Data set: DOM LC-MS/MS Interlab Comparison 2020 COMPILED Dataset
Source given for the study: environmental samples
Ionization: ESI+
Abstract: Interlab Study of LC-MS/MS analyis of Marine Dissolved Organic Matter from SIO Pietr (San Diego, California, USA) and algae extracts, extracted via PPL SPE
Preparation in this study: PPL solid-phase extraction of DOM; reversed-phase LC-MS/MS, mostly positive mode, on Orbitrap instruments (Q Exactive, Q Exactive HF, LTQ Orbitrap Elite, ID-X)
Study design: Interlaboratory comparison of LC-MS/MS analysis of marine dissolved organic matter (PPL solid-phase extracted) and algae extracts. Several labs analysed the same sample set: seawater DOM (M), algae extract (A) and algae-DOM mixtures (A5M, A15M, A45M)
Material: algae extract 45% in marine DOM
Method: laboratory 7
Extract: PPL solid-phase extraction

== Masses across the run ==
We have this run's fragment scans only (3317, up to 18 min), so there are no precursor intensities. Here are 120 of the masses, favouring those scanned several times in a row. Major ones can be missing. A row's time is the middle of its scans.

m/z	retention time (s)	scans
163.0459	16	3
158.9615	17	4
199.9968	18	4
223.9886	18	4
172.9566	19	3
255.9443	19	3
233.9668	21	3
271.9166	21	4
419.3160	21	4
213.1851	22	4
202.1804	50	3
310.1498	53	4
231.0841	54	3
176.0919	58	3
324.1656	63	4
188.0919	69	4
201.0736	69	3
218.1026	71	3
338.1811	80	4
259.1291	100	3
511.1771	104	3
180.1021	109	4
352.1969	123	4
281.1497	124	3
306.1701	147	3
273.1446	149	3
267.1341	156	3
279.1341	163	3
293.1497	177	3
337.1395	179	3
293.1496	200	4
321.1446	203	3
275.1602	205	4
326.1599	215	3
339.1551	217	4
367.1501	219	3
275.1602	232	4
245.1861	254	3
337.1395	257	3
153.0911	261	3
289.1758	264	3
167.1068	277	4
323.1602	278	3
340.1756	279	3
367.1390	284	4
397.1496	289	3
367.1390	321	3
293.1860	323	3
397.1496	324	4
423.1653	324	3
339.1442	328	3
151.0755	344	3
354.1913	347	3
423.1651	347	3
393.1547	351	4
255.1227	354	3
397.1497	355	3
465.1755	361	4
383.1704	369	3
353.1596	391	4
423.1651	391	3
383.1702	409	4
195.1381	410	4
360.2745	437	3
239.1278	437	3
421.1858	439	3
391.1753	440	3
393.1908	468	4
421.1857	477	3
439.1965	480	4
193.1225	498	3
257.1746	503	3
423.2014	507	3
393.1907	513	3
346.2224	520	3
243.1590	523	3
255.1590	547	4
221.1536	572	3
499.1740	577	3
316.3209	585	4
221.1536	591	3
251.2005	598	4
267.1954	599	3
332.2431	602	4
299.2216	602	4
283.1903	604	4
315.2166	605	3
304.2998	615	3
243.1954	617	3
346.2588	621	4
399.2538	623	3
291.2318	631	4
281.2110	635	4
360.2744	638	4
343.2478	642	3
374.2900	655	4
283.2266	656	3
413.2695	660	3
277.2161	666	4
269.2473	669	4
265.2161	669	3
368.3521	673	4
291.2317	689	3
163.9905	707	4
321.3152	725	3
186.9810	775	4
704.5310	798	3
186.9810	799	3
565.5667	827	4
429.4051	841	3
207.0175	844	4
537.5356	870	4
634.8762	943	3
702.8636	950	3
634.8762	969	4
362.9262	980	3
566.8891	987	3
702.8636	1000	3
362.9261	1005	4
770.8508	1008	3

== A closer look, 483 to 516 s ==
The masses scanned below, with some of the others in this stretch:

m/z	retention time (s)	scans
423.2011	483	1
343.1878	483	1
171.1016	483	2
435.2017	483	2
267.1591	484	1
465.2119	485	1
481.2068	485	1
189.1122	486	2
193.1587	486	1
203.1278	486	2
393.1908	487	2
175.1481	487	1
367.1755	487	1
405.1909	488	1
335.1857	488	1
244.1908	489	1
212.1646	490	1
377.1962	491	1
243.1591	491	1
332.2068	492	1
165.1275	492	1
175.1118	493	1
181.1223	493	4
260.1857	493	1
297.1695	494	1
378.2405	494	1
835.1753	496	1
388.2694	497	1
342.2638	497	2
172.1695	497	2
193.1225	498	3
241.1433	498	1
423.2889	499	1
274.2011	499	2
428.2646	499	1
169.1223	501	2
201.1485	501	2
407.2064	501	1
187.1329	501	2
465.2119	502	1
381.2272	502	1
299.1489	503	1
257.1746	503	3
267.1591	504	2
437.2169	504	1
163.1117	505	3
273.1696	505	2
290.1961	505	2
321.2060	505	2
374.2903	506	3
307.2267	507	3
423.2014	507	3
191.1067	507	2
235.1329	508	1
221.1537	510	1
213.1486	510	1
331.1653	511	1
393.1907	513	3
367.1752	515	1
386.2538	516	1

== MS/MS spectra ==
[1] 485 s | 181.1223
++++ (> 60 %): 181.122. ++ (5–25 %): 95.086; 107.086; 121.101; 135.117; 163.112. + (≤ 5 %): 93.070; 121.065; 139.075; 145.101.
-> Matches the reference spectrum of Dihydroactinidiolide. Formula C11H16O2, ion [M+H]+, structure C1CCC2(C)OC(=O)C=C2C1(C)C. Class: Organoheterocyclic compounds / Benzofurans.
Peak formulas, by exact mass: 93.070 = C7H9+; 95.086 = C7H11+; 107.086 = C8H11+; 121.065 = C8H9O+; 121.101 = C9H13+; 135.117 = C10H15+; 139.075 = C8H11O2+; 145.101 = C11H13+; 163.112 = C11H15O+; 181.122 = C11H17O2+ precursor

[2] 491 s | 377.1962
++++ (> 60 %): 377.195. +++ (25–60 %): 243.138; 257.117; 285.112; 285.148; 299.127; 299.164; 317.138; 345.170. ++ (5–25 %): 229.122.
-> Ion C21H29O6+, likely [M+H]+ of C21H28O6; structure open.

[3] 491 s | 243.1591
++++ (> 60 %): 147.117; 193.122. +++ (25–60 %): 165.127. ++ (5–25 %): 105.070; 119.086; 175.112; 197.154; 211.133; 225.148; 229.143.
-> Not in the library, but it fragments like Methyl jasmonate (CCC=CCC1C(=O)CCC1CC(=O)OC) offset by +18.0106 = +H2O. That gives C13H23O4+. Treat the relationship as a lead only.
Peak formulas, by exact mass: 105.070 = C8H9+; 119.086 = C9H11+; 147.117 = C11H15+; 165.127 = C11H17O+; 175.112 = C12H15O+; 193.122 = C12H17O2+; 211.133 = C12H19O3+; 225.148 = C13H21O3+

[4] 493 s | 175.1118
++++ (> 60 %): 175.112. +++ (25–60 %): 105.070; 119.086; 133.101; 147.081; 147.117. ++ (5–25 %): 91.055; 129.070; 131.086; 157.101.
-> Composition C12H15O+; not identified further. Estimated probability 1.00.
Peak formulas, by exact mass: 91.055 = C7H7+; 105.070 = C8H9+; 119.086 = C9H11+; 129.070 = C10H9+; 131.086 = C10H11+; 133.101 = C10H13+; 147.081 = C10H11O+; 147.117 = C11H15+; 157.101 = C12H13+; 175.112 = C12H15O+ precursor

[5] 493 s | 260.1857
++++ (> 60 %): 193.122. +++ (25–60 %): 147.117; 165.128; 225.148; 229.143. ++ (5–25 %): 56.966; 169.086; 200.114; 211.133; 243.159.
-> Ion C13H26NO4+, likely [M+NH4]+ of C13H22O4; structure open. Estimated probability 0.99.
Peak formulas, by exact mass: 147.117 = C11H15+; 165.128 = C11H17O+; 193.122 = C12H17O2+; 211.133 = C12H19O3+; 225.148 = C13H21O3+; 229.143 = C12H21O4+; 243.159 = C13H23O4+

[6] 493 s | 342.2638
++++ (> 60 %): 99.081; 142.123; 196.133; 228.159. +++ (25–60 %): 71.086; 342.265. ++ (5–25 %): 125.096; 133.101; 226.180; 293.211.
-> Tentative composition C19H36NO4+. Estimated probability 0.89.
Peak formulas, by exact mass: 71.086 = C5H11+; 99.081 = C6H11O+; 125.096 = C8H13O+; 133.101 = C10H13+; 142.123 = C8H16NO+; 196.133 = C11H18NO2+; 226.180 = C13H24NO2+; 228.159 = C12H22NO3+; 342.265 = C19H36NO4+ precursor

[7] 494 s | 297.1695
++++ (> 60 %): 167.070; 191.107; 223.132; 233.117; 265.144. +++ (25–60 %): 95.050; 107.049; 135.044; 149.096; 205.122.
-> Ion C16H25O5+, likely [M+H]+ of C16H24O5; structure open. Estimated probability 0.89.
Peak formulas, by exact mass: 95.050 = C6H7O+; 107.049 = C7H7O+; 135.044 = C8H7O2+; 149.096 = C10H13O+; 167.070 = C9H11O3+; 191.107 = C12H15O2+; 205.122 = C13H17O2+; 265.144 = C15H21O4+

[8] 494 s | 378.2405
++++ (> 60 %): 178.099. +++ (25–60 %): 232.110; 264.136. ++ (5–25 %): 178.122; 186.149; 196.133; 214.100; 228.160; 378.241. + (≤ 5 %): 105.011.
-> Best formula C18H36NO5P as [M+H]+; not identified further.
Peak formulas, by exact mass: 186.149 = C10H20NO2+; 196.133 = C11H18NO2+; 232.110 = C10H19NO3P+; 264.136 = C11H23NO4P+; 378.241 = C18H37NO5P+ precursor

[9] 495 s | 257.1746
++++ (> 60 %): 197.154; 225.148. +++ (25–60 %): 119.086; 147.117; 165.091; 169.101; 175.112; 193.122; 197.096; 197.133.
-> Ion C14H25O4+, likely [M+H]+ of C14H24O4; structure open. Estimated probability 0.90.
Peak formulas, by exact mass: 119.086 = C9H11+; 147.117 = C11H15+; 169.101 = C13H13+; 175.112 = C12H15O+; 193.122 = C12H17O2+; 197.154 = C12H21O2+; 225.148 = C13H21O3+

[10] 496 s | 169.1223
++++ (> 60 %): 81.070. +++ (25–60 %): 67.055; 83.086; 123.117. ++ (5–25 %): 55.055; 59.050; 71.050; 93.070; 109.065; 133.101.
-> Composition C10H17O2+; not identified further. Estimated probability 1.00.
Peak formulas, by exact mass: 55.055 = C4H7+; 59.050 = C3H7O+; 67.055 = C5H7+; 71.050 = C4H7O+; 81.070 = C6H9+; 83.086 = C6H11+; 93.070 = C7H9+; 109.065 = C7H9O+; 123.117 = C9H15+; 133.101 = C10H13+

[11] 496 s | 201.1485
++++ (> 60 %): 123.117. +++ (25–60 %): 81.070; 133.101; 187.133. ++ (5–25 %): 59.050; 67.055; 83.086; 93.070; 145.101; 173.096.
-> Ion C11H21O3+, likely [M+H]+ of C11H20O3; structure open. Estimated probability 0.96. Likely class: Fatty Acyls.
Peak formulas, by exact mass: 59.050 = C3H7O+; 67.055 = C5H7+; 81.070 = C6H9+; 83.086 = C6H11+; 93.070 = C7H9+; 123.117 = C9H15+; 133.101 = C10H13+; 187.133 = C10H19O3+
Candidates for C11H20O3 [M+H]+, with the chance of each: 0.43 Methyl 9-oxodecanoate, COC(=O)CCCCCCCC(C)=O; 0.05 methyl (2S,4S,6R)-2,4,6-trimethyl-7-oxoheptanoate, COC(=O)C(C)CC(C)CC(C)C=O; 0.52 not listed

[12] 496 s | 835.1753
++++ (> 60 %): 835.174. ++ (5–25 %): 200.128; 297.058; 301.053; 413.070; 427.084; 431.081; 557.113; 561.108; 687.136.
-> Formula: undetermined. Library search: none.

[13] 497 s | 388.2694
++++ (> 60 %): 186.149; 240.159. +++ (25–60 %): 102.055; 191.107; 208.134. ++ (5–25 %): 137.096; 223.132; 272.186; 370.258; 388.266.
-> Formula only (level 4): C20H37NO6, [M+H]+.
Peak formulas, by exact mass: 102.055 = C4H8NO2+; 137.096 = C9H13O+; 186.149 = C10H20NO2+; 191.107 = C12H15O2+; 208.134 = C12H18NO2+; 240.159 = C13H22NO3+; 272.186 = C14H26NO4+

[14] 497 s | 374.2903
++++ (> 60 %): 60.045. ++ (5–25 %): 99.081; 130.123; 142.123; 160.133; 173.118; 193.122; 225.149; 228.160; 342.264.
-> Ion C20H40NO5+, likely [M+H]+ of C20H39NO5; structure open. Estimated probability 0.75.
Peak formulas, by exact mass: 60.045 = C2H6NO+; 99.081 = C6H11O+; 130.123 = C7H16NO+; 142.123 = C8H16NO+; 160.133 = C8H18NO2+; 173.118 = C9H17O3+; 193.122 = C12H17O2+; 228.160 = C12H22NO3+

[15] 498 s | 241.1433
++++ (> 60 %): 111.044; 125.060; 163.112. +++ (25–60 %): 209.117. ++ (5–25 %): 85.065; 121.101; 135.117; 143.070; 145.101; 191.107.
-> Composition C13H21O4+; not identified further. Estimated probability 0.99.
Peak formulas, by exact mass: 85.065 = C5H9O+; 111.044 = C6H7O2+; 121.101 = C9H13+; 125.060 = C7H9O2+; 135.117 = C10H15+; 143.070 = C7H11O3+; 145.101 = C11H13+; 163.112 = C11H15O+; 191.107 = C12H15O2+; 209.117 = C12H17O3+

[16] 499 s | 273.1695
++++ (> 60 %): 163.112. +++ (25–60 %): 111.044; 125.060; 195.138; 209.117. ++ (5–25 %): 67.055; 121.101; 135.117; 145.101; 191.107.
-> Ion C14H25O5+, likely [M+H]+ of C14H24O5; structure open. Estimated probability 0.97.
Peak formulas, by exact mass: 67.055 = C5H7+; 111.044 = C6H7O2+; 121.101 = C9H13+; 125.060 = C7H9O2+; 135.117 = C10H15+; 145.101 = C11H13+; 163.112 = C11H15O+; 191.107 = C12H15O2+; 195.138 = C12H19O2+; 209.117 = C12H17O3+

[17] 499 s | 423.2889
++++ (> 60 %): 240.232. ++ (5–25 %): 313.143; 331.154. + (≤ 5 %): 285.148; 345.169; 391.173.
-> [M+H]+ of C20H42N2O5S; a weak lead is CCCCCCCCCCCC(=O)NCCC[N+](C)(C)CC(O)CS(=O)(=O)[O-] or something close to it. Estimated probability 0.57. Likely class: Fatty Acyls.
Peak formulas, by exact mass: 240.232 = C15H30NO+; 285.148 = C10H25N2O5S+

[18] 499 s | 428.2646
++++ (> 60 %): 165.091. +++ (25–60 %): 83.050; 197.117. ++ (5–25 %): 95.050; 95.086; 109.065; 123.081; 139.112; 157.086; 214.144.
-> Ion C22H38NO7+, likely [M+H]+ of C22H37NO7; structure open. Estimated probability 0.89.
Peak formulas, by exact mass: 83.050 = C5H7O+; 95.050 = C6H7O+; 95.086 = C7H11+; 109.065 = C7H9O+; 123.081 = C8H11O+; 139.112 = C9H15O+; 157.086 = C8H13O3+; 165.091 = C10H13O2+; 197.117 = C11H17O3+; 214.144 = C11H20NO3+

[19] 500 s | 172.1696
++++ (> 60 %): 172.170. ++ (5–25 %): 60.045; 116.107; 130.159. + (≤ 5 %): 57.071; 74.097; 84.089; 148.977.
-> [M+H]+ of C10H21NO, probably N,N-Dibutylacetamide, CCCCN(CCCC)C(C)=O. Estimated probability 0.71.
Peak formulas, by exact mass: 57.071 = C4H9+; 60.045 = C2H6NO+; 74.097 = C4H12N+; 116.107 = C6H14NO+; 130.159 = C8H20N+; 172.170 = C10H22NO+ precursor
Candidates for C10H21NO [M+H]+, with the chance of each: 0.71 N,N-Dibutylacetamide, CCCCN(CCCC)C(C)=O; 0.29 not listed

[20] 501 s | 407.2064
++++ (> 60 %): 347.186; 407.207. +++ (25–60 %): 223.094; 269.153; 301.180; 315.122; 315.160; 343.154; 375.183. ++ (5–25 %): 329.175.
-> Ion C22H31O7+, likely [M+H]+ of C22H30O7; structure open. Estimated probability 0.93.
Peak formulas, by exact mass: 301.180 = C19H25O3+; 315.160 = C19H23O4+; 329.175 = C20H25O4+; 343.154 = C20H23O5+; 347.186 = C20H27O5+; 407.207 = C22H31O7+ precursor

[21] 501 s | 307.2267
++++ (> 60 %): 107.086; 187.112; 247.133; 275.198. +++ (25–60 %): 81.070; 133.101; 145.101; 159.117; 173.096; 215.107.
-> Composition C19H31O3+; not identified further. Estimated probability 1.00.
Peak formulas, by exact mass: 81.070 = C6H9+; 107.086 = C8H11+; 133.101 = C10H13+; 145.101 = C11H13+; 159.117 = C12H15+

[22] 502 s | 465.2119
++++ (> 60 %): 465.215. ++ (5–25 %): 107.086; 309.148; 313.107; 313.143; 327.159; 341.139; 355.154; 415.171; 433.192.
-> Tentative composition C24H33O9+. Estimated probability 0.89.
Peak formulas, by exact mass: 107.086 = C8H11+; 327.159 = C20H23O4+; 465.215 = C24H33O9+ precursor
Candidates for C24H32O9 [M+H]+, with the chance of each: 0.19 Renillafoulin A, CC(=O)OC1CCC(C)=CC2OC(=O)C(C)C2(O)C(OC(C)=O)C2C(C)(O)C(=O)C=CC12C; 0.05 CC(=O)OC1CCC(C)=CC2OC(=O)C3(C)OC23C(O)C2C3(C)OC3CC(OC(C)=O)C12C; 0.04 CC(=O)OCC1=CC2OC(=O)C(C)C2(O)C(O)C2C(C)C(=O)C=CC2(C)C(OC(C)=O)CC1; 0.72 not listed

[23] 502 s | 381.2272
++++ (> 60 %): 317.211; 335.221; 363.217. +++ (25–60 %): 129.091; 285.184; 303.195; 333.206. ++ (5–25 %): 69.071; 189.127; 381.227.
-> Ion C21H33O6+, likely [M+H]+ of C21H32O6; structure open. Estimated probability 0.83.
Peak formulas, by exact mass: 69.071 = C5H9+; 129.091 = C7H13O2+; 189.127 = C13H17O+; 333.206 = C20H29O4+; 363.217 = C21H31O5+; 381.227 = C21H33O6+ precursor

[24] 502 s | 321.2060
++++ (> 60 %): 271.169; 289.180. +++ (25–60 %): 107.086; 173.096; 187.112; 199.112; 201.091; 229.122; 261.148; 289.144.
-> Ion C19H29O4+, likely [M+H]+ of C19H28O4; structure open. Estimated probability 0.84.
Peak formulas, by exact mass: 107.086 = C8H11+; 173.096 = C12H13O+; 187.112 = C13H15O+; 261.148 = C16H21O3+; 289.180 = C18H25O3+

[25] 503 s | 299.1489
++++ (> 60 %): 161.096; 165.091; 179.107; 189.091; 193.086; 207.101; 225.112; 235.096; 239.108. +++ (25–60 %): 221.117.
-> Tentative composition C15H23O6+. Estimated probability 0.65.
Peak formulas, by exact mass: 161.096 = C11H13O+; 165.091 = C10H13O2+; 179.107 = C11H15O2+; 189.091 = C12H13O2+; 193.086 = C11H13O3+; 207.101 = C12H15O3+; 221.117 = C13H17O3+

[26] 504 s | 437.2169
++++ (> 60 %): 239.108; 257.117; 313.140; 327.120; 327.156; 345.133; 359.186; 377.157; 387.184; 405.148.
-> Tentative composition C23H33O8+.

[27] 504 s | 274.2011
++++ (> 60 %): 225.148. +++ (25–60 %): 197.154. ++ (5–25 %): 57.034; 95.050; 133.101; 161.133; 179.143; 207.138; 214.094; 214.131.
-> Comes out with scan 9, and the two masses fit one molecule, C14H24O4, as [M+H]+ there and [M+NH4]+ here. That would make the ion C14H28NO4+.
Peak formulas, by exact mass: 57.034 = C3H5O+; 95.050 = C6H7O+; 133.101 = C10H13+; 161.133 = C12H17+; 179.143 = C12H19O+; 197.154 = C12H21O2+; 207.138 = C13H19O2+; 225.148 = C13H21O3+

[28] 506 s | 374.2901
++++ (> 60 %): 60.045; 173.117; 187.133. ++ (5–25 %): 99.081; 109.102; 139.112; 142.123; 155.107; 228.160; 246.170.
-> Ion C20H40NO5+, likely [M+H]+ of C20H39NO5; structure open. Estimated probability 0.82.
Peak formulas, by exact mass: 60.045 = C2H6NO+; 99.081 = C6H11O+; 109.102 = C8H13+; 139.112 = C9H15O+; 142.123 = C8H16NO+; 155.107 = C9H15O2+; 173.117 = C9H17O3+; 187.133 = C10H19O3+; 228.160 = C12H22NO3+; 246.170 = C12H24NO4+

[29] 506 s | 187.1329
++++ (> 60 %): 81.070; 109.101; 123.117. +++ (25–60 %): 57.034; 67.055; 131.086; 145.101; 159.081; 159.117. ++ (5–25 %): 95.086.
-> Ion C10H19O3+, likely [M+H]+ of C10H18O3; structure open. Estimated probability 0.90.
Peak formulas, by exact mass: 57.034 = C3H5O+; 67.055 = C5H7+; 81.070 = C6H9+; 95.086 = C7H11+; 109.101 = C8H13+; 123.117 = C9H15+

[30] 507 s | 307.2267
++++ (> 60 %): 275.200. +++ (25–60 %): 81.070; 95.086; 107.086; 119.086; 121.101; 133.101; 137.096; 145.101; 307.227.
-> Composition C19H31O3+; not identified further. Estimated probability 1.00.
Peak formulas, by exact mass: 81.070 = C6H9+; 95.086 = C7H11+; 107.086 = C8H11+; 119.086 = C9H11+; 121.101 = C9H13+; 133.101 = C10H13+; 137.096 = C9H13O+; 145.101 = C11H13+; 307.227 = C19H31O3+ precursor

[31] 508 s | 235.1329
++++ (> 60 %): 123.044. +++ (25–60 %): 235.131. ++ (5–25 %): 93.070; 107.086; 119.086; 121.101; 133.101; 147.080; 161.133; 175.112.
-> Composition C14H19O3+; not identified further. Estimated probability 1.00.
Peak formulas, by exact mass: 93.070 = C7H9+; 107.086 = C8H11+; 119.086 = C9H11+; 121.101 = C9H13+; 123.044 = C7H7O2+; 133.101 = C10H13+; 147.080 = C10H11O+; 161.133 = C12H17+; 175.112 = C12H15O+

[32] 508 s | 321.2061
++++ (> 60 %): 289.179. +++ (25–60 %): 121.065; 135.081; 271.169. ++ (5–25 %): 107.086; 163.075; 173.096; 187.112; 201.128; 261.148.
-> Composition C19H29O4+; not identified further. Estimated probability 1.00.
Peak formulas, by exact mass: 107.086 = C8H11+; 121.065 = C8H9O+; 135.081 = C9H11O+; 163.075 = C10H11O2+; 173.096 = C12H13O+; 187.112 = C13H15O+; 201.128 = C14H17O+; 261.148 = C16H21O3+

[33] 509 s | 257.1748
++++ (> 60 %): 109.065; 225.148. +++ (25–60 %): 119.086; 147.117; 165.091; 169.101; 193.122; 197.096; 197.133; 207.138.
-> Ion C14H25O4+, likely [M+H]+ of C14H24O4; structure open. Estimated probability 0.83.
Peak formulas, by exact mass: 109.065 = C7H9O+; 119.086 = C9H11+; 147.117 = C11H15+; 169.101 = C13H13+; 193.122 = C12H17O2+; 207.138 = C13H19O2+; 225.148 = C13H21O3+

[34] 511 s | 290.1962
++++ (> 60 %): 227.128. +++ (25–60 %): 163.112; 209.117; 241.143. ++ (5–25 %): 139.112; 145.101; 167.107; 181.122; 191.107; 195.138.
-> This mass peaks at the same time as that of scan 16, and the two masses fit one molecule, C14H24O5, as [M+H]+ there and [M+NH4]+ here. So this ion is probably C14H28NO5+.
Peak formulas, by exact mass: 139.112 = C9H15O+; 145.101 = C11H13+; 163.112 = C11H15O+; 181.122 = C11H17O2+; 191.107 = C12H15O2+; 195.138 = C12H19O2+; 209.117 = C12H17O3+; 227.128 = C12H19O4+; 241.143 = C13H21O4+

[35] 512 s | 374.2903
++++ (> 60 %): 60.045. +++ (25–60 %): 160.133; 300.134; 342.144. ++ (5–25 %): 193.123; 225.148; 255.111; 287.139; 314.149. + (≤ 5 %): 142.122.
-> Tentative composition C20H40NO5+. Estimated probability 0.51.
Peak formulas, by exact mass: 60.045 = C2H6NO+; 142.122 = C8H16NO+; 160.133 = C8H18NO2+; 193.123 = C12H17O2+

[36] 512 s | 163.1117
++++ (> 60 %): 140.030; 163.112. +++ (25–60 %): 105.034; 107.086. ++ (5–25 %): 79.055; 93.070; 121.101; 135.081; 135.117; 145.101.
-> Composition C11H15O+; not identified further. Estimated probability 1.00.
Peak formulas, by exact mass: 79.055 = C6H7+; 93.070 = C7H9+; 105.034 = C7H5O+; 107.086 = C8H11+; 121.101 = C9H13+; 135.081 = C9H11O+; 135.117 = C10H15+; 145.101 = C11H13+; 163.112 = C11H15O+ precursor

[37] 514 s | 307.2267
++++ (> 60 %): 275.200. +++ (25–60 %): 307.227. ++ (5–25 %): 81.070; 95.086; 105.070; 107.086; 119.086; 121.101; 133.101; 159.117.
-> Composition C19H31O3+; not identified further. Estimated probability 1.00.
Peak formulas, by exact mass: 81.070 = C6H9+; 95.086 = C7H11+; 105.070 = C8H9+; 107.086 = C8H11+; 119.086 = C9H11+; 121.101 = C9H13+; 133.101 = C10H13+; 159.117 = C12H15+; 307.227 = C19H31O3+ precursor
Candidates for C19H30O3 [M+H]+, with the chance of each: 0.10 CCC=CCC1=C(CCCCCCCC(=O)OC)CCC1=O (in silico); 0.06 CCCC=CC1=C(CCCCCCCC(=O)OC)C(=O)CC1; 0.84 not listed

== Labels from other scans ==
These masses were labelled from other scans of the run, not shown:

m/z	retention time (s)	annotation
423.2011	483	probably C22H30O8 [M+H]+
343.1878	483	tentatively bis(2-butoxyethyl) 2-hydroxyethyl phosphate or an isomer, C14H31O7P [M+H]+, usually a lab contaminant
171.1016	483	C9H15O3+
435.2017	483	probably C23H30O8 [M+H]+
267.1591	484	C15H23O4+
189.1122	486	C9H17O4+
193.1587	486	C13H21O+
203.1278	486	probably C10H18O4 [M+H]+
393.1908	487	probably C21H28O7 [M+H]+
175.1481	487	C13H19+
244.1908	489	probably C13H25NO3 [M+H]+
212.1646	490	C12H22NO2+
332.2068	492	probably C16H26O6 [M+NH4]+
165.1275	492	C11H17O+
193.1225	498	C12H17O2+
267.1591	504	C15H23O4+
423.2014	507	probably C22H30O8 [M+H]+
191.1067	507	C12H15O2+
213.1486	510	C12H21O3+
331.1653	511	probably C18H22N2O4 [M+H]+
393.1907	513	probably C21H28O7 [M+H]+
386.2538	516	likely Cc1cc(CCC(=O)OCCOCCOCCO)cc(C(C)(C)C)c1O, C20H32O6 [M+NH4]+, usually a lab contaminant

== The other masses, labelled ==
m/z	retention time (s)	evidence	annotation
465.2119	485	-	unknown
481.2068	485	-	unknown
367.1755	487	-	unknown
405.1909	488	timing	probably [M+H-H2O]+ of the molecule that gives 423.2011 (C22H30O8)
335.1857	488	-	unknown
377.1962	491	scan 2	probably C21H28O6 [M+H]+
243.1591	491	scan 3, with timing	probably [M+H]+ of the molecule that gives 260.1857 (C13H22O4)
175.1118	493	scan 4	C12H15O+
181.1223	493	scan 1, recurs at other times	putatively Dihydroactinidiolide, C11H16O2 [M+H]+ (perhaps background, or a peak's tail)
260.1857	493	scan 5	probably C13H22O4 [M+NH4]+
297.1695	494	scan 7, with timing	probably [M+H-H2O]+ of the molecule that gives 332.2068 (C16H26O6)
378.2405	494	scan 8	probably C18H36NO5P [M+H]+
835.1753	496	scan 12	unknown
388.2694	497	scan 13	probably C20H37NO6 [M+H]+
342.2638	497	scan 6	tentatively C19H36NO4+
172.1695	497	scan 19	likely N,N-Dibutylacetamide, C10H21NO [M+H]+, usually a lab contaminant
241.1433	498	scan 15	C13H21O4+
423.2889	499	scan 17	tentatively CCCCCCCCCCCC(=O)NCCC[N+](C)(C)CC(O)CS(=O)(=O)[O-] or an isomer, C20H42N2O5S [M+H]+, usually a lab contaminant
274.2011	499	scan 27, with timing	probably [M+NH4]+ of the molecule that gives 257.1746 (C14H24O4)
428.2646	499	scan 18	probably C22H37NO7 [M+H]+
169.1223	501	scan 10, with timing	probably [M+H-H2O]+ of the molecule that gives 187.1329 (C10H18O3)
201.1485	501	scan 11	probably C11H20O3 [M+H]+
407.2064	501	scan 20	probably C22H30O7 [M+H]+
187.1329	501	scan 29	probably C10H18O3 [M+H]+
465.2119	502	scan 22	tentatively C24H33O9+
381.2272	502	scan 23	probably C21H32O6 [M+H]+
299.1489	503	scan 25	tentatively C15H23O6+
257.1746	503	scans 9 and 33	probably C14H24O4 [M+H]+
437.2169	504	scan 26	tentatively C23H33O8+
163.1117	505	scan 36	C11H15O+
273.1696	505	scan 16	probably C14H24O5 [M+H]+
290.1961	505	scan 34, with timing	probably [M+NH4]+ of the molecule that gives 273.1696 (C14H24O5)
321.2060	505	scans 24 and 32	probably C19H28O4 [M+H]+
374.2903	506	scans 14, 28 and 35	probably C20H39NO5 [M+H]+
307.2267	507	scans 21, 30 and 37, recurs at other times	C19H31O3+ (perhaps background, or a peak's tail)
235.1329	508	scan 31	C14H19O3+
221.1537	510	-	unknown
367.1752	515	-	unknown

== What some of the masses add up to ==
- At 483 s, 2 masses probably come from one molecule, C22H30O8: 423.2011 [M+H]+ and 405.1909 [M+H-H2O]+.
- At 492 s, 2 masses probably come from one molecule, C16H26O6: 332.2068 [M+NH4]+ and 297.1695 [M+H-H2O]+.
- At 493 s, 2 masses probably come from one molecule, C13H22O4: 260.1857 [M+NH4]+ and 243.1591 [M+H]+.
- At 501 s, 2 masses probably come from one molecule, C10H18O3: 187.1329 [M+H]+ and 169.1223 [M+H-H2O]+.
- At 503 s, 2 masses probably come from one molecule, C14H24O4: 257.1746 [M+H]+ and 274.2011 [M+NH4]+.
- At 505 s, 2 masses probably come from one molecule, C14H24O5: 273.1696 [M+H]+ and 290.1961 [M+NH4]+.